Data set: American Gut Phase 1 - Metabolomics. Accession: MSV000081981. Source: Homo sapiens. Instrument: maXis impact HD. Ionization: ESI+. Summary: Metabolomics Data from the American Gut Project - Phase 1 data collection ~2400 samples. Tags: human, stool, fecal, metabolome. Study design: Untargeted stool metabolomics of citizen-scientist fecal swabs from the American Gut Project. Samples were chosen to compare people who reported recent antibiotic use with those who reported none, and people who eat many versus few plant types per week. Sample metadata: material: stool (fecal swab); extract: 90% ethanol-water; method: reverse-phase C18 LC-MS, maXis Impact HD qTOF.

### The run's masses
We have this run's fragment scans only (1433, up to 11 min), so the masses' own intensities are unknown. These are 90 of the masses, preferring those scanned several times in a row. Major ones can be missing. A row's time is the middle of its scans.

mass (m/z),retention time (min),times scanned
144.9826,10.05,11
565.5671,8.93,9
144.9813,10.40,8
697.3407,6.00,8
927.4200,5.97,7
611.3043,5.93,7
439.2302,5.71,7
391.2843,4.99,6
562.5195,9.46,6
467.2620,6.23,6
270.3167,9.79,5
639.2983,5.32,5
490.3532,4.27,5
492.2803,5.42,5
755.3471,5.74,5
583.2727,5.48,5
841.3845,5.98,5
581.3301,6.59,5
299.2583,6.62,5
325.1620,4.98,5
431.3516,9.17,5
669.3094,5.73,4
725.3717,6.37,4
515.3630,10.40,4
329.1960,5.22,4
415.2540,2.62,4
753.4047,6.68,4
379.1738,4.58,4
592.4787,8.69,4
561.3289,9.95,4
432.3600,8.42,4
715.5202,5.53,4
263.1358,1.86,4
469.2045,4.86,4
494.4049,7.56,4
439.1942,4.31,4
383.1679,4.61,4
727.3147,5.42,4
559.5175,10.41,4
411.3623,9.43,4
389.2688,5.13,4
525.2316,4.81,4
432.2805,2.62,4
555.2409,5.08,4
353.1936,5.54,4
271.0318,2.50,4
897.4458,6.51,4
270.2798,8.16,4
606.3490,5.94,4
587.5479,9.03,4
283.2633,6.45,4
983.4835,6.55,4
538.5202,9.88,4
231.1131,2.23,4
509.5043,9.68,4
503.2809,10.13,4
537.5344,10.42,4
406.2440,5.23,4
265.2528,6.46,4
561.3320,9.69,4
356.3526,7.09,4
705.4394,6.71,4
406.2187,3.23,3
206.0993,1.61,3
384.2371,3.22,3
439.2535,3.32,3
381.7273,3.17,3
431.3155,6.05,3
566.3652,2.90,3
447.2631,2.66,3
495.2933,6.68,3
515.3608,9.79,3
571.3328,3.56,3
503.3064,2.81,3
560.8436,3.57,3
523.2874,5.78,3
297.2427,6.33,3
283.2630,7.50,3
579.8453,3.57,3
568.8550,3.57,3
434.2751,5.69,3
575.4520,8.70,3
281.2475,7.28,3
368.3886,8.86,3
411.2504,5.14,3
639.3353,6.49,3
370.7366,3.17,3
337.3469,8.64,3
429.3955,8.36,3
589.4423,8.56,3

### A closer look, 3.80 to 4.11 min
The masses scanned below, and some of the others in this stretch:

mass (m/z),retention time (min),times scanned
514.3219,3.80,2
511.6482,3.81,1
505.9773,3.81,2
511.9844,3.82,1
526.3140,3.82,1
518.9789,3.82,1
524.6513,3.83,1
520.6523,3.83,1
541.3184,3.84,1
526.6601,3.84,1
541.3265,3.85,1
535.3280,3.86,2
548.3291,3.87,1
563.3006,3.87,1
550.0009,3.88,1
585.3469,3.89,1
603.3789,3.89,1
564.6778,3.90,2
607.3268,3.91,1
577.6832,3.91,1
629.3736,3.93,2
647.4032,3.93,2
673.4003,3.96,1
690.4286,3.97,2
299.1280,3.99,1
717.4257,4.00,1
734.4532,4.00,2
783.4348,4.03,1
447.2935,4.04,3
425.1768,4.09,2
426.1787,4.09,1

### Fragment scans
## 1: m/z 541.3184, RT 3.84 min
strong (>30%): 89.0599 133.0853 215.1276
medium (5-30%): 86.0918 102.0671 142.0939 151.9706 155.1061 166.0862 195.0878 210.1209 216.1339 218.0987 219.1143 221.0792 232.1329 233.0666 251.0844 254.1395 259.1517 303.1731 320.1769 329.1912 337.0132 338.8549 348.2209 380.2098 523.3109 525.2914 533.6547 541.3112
C25H49O12+; most likely C25H48O12 as [M+H]+. No structure assigned. This scan alone may not settle the call. Confidence 0.77.
Peaks:
525.2914: C24H45O12+
523.3109: C25H47O11+
233.0666: C9H13O7+
221.0792: C12H13O4+
215.1276: C11H19O4+
155.1061: C9H15O2+
133.0853: C6H13O3+
89.0599: C4H9O2+
Structure candidates for C25H48O12 [M+H]+, most likely first:
O=C(O)CCCCCCCC(=O)OCCOCCOCCOCCOCCOCCOCCOCCO (in silico): 0.14
none of these: 0.86

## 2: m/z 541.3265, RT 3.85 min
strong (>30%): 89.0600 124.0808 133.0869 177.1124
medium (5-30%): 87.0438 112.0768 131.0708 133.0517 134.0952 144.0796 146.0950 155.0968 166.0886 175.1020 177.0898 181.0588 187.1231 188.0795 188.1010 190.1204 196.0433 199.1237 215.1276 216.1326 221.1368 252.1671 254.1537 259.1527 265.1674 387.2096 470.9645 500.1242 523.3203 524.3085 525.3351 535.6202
Low-mass fragments fit 131.0708 C6H11O3+, 89.0600 C4H9O2+, 87.0438 C4H7O2+. Often a marker: 89.0600 (polyethylene glycol unit); isomers are possible. No confident formula. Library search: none.

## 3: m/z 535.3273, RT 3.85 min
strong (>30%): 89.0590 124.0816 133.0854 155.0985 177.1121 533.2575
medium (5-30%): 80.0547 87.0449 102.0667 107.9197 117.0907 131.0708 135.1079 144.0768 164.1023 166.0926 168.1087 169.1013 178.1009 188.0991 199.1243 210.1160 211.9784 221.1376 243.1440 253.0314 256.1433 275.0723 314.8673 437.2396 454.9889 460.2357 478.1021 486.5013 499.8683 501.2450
Ion formula probably C30H47O8+. This scan alone may not settle the call. Confidence 0.76.
Peaks:
169.1013: C13H13+
131.0708: C6H11O3+
117.0907: C6H13O2+
87.0449: C4H7O2+

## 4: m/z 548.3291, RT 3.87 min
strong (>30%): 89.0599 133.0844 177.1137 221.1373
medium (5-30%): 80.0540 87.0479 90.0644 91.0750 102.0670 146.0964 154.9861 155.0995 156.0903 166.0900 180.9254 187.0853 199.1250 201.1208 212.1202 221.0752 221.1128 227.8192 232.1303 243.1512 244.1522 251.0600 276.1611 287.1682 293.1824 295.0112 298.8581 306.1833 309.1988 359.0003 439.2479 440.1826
Low-mass fragments fit 146.0964 C10H12N+, 91.0750 C4H11O2+, 89.0599 C4H9O2+. Often a marker: 89.0599 (polyethylene glycol unit); isomers are possible. No confident formula. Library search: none.

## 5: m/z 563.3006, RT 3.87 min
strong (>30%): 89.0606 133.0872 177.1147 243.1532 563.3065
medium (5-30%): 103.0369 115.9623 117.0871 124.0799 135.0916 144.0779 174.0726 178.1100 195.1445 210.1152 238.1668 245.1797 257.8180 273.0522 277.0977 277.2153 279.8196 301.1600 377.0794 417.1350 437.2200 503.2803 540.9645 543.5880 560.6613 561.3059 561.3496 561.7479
Appears at about the same time as scan 1, and the two masses fit one molecule, C25H48O12, as [M+H]+ there and [M+Na]+ here. That would make the ion C25H48NaO12+.

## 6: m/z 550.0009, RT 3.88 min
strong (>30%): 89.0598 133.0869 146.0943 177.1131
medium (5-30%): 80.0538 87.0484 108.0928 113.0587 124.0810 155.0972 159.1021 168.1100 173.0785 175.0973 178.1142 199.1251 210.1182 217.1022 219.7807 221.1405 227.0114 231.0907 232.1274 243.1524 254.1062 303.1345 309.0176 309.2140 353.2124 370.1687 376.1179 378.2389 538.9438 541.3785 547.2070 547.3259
Low-mass fragments fit 159.1021 C8H15O3+, 89.0598 C4H9O2+. Often a marker: 89.0598 (polyethylene glycol unit); isomers are possible. No confident formula. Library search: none.

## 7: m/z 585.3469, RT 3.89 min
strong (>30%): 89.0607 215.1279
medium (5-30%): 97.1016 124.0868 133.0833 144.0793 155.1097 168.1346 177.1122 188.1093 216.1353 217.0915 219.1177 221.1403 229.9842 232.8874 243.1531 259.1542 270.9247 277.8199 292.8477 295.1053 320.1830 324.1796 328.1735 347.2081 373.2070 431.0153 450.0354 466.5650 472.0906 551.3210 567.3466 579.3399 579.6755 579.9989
Ion formula probably C27H53O13+. This scan alone may not settle the call.

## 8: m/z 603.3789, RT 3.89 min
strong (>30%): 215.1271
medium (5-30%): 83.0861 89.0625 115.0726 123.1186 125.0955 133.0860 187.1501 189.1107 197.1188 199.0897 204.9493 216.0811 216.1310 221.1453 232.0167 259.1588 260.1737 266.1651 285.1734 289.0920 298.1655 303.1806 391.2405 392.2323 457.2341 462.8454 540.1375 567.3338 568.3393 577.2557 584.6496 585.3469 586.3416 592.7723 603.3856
Mass differences fit H2O + NH3 to 568.3393. Low-mass fragments fit 133.0860 C6H13O3+, 83.0861 C6H11+. No confident formula. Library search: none.

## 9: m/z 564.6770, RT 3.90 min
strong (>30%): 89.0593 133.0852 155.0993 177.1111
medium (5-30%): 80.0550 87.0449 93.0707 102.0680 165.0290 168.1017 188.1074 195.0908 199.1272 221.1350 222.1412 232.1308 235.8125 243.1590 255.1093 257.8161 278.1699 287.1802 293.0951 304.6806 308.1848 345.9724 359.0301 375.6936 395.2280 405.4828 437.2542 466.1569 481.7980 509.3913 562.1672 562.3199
Low-mass fragments fit 93.0707 C7H9+, 89.0593 C4H9O2+. Often a marker: 89.0593 (polyethylene glycol unit); isomers are possible. No confident formula. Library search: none.

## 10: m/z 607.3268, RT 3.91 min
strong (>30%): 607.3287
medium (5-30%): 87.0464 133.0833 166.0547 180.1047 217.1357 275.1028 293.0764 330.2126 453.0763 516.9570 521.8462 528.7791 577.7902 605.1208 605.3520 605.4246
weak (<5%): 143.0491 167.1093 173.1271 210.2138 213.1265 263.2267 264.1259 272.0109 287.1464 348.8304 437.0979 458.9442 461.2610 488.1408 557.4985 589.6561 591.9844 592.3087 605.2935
Ion formula probably C27H52NaO13+. This ion alone may not settle the call.

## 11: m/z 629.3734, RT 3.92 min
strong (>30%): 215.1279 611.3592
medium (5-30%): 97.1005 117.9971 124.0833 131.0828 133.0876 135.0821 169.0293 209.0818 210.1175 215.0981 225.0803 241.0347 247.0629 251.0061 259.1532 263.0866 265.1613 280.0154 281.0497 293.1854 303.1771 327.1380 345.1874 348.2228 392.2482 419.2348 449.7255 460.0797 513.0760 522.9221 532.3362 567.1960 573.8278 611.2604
C29H57O14+; most likely C29H56O14 as [M+H]+. No structure assigned. This scan alone may not settle the call. Confidence 0.75.
Peaks:
611.3592: C29H55O13+
327.1380: C23H19O2+
281.0497: C9H13O10+
263.0866: C21H11+
259.1532: C13H23O5+
241.0347: C10H9O7+
215.1279: C11H19O4+
97.1005: C7H13+
Structure candidates for C29H56O14 [M+H]+, most likely first:
C#CCOCCOCCOCCOCCOCCOCCOCCOCCOCCOCCOCCOCCOCCO: 0.35
none of these: 0.65

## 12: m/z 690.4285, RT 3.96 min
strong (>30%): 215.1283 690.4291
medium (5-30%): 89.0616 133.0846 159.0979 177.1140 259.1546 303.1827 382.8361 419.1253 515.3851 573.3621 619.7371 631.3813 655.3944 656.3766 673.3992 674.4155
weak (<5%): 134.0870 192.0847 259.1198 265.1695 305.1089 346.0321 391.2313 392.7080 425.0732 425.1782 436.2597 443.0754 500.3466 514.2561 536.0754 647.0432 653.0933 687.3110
Ion formula probably C31H64NO15+. This scan alone may not settle the call. Confidence 0.88.
Peaks:
690.4291: C31H64NO15+ precursor
673.3992: C31H61O15+
573.3621: C30H53O10+
305.1089: C9H21O11+
303.1827: C18H25NO3+•
259.1546: C13H23O5+
215.1283: C11H19O4+
177.1140: C11H15NO+•

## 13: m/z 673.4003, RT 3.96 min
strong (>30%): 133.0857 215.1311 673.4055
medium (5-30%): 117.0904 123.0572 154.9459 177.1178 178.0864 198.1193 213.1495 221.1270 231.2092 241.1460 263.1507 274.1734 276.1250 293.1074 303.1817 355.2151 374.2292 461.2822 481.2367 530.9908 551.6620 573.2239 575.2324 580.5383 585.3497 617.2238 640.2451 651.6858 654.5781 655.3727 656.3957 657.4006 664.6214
Ion formula probably C31H61O15+. This scan alone may not settle the call.

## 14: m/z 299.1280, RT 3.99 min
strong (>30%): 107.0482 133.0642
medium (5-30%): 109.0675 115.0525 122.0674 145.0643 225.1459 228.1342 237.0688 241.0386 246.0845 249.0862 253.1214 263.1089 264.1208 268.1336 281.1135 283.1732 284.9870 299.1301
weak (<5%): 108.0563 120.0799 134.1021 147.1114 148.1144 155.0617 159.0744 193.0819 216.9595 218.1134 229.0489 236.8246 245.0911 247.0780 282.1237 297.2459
[M+H]+ of C18H18O4; best candidate, uncertain: Enterolactone, O=C1OCC(Cc2cccc(O)c2)C1Cc1cccc(O)c1. Confidence 0.58.
Peaks:
253.1214: C17H17O2+
229.0489: C13H9O4+
145.0643: C10H9O+
133.0642: C9H9O+
107.0482: C7H7O+
Structure candidates for C18H18O4 [M+H]+, most likely first:
Enterolactone, O=C1OCC(Cc2cccc(O)c2)C1Cc1cccc(O)c1: 0.58
3,4-bis[(4-hydroxyphenyl)methyl]oxolan-2-one, O=C1OCC(Cc2ccc(O)cc2)C1Cc1ccc(O)cc1: 0.06
none of these: 0.36

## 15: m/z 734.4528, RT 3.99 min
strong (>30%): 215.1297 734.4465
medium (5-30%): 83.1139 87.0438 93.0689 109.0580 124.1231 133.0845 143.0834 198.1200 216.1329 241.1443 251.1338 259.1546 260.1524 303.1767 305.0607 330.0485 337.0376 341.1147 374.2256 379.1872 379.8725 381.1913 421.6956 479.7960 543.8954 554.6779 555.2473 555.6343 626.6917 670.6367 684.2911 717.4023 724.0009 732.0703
Low-mass fragments fit 93.0689 C7H9+, 87.0438 C4H7O2+. No confident formula. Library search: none.

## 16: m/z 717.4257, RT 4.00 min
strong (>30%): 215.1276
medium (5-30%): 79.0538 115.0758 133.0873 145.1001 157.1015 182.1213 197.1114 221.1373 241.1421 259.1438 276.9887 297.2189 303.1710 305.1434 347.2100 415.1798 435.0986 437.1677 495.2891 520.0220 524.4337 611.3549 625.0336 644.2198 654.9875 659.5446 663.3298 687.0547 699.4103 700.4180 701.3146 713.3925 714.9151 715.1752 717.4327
C33H65O16+; most likely C33H64O16 as [M+H]+. No structure assigned. This scan alone may not settle the call. Confidence 0.91.
Peaks:
717.4327: C33H65O16+ precursor
435.0986: C13H23O16+
415.1798: C16H31O12+
297.2189: C21H29O+
241.1421: C13H21O4+
221.1373: C10H21O5+
215.1276: C11H19O4+
157.1015: C12H13+
145.1001: C11H13+
115.0758: C6H11O2+
79.0538: C6H7+
Structure candidates for C33H64O16 [M+H]+, most likely first:
O=C(O)CCCCCCCC(=O)OCCOCCOCCOCCOCCOCCOCCOCCOCCOCCOCCOCCO (in silico): 0.19
none of these: 0.81

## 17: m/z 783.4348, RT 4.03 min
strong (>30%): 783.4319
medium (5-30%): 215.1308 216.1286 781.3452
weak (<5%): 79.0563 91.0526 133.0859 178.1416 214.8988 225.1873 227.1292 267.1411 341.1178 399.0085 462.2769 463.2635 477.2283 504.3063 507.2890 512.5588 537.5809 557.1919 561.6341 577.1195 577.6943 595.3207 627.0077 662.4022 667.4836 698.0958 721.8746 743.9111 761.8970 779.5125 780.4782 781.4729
The ion is C35H68NaO17+. This ion alone may not settle the call.

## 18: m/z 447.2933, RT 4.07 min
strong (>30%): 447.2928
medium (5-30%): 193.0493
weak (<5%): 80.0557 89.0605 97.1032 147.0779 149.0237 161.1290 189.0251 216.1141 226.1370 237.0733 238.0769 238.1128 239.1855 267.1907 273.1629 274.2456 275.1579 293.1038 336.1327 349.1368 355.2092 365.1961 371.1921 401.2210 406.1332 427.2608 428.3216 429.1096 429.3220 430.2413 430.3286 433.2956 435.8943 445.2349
Ion formula probably C21H44NaO8+. This ion alone may not settle the call.

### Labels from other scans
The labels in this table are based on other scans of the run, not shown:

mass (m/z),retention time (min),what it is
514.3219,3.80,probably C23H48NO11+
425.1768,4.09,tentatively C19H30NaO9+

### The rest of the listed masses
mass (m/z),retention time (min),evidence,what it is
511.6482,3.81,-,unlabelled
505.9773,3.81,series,"likely an ethoxylated polymer, one of a series 44.026 Da apart in neutral mass"
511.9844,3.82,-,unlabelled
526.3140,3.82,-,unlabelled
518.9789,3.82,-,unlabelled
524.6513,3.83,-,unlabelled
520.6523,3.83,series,"likely an ethoxylated polymer, one of a series 44.026 Da apart in neutral mass"
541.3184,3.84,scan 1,"probably C25H48O12 [M+H]+, in a PEG-type series, so probably a contaminant"
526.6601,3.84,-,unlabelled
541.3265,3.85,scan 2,unlabelled
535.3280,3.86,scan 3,"tentatively C30H47O8+, in a PEG-type series, so probably a contaminant"
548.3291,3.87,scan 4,unlabelled
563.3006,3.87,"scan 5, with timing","probably [M+Na]+ of the molecule that gives 541.3184 (C25H48O12), in a PEG-type series, so probably a contaminant"
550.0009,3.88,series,"likely an ethoxylated polymer, one of a series 44.026 Da apart in neutral mass"
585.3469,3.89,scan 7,"tentatively C27H53O13+, in a PEG-type series, so probably a contaminant"
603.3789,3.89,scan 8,unlabelled
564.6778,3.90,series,"likely an ethoxylated polymer, one of a series 44.026 Da apart in neutral mass"
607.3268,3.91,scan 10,tentatively C27H52NaO13+
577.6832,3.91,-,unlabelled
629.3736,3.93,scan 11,"probably C29H56O14 [M+H]+, in a PEG-type series, so probably a contaminant"
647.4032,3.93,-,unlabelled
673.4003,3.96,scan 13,"tentatively C31H61O15+, in a PEG-type series, so probably a contaminant"
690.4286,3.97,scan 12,tentatively C31H64NO15+
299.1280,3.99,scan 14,"tentatively Enterolactone, C18H18O4 [M+H]+"
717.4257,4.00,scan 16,"probably C33H64O16 [M+H]+, in a PEG-type series, so probably a contaminant"
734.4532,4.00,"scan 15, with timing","probably [M+NH4]+ of the molecule that gives 717.4257 (C33H64O16), in a PEG-type series, so probably a contaminant"
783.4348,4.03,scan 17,probably C35H68NaO17+
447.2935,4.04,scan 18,tentatively C21H44NaO8+
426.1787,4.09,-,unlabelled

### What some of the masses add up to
- At 3.84 min, 2 masses probably come from one molecule, C25H48O12, in a PEG-type series, so probably a contaminant: 541.3184 [M+H]+ and 563.3006 [M+Na]+.
- At 4.00 min, 2 masses probably come from one molecule, C33H64O16, in a PEG-type series, so probably a contaminant: 717.4257 [M+H]+ and 734.4532 [M+NH4]+.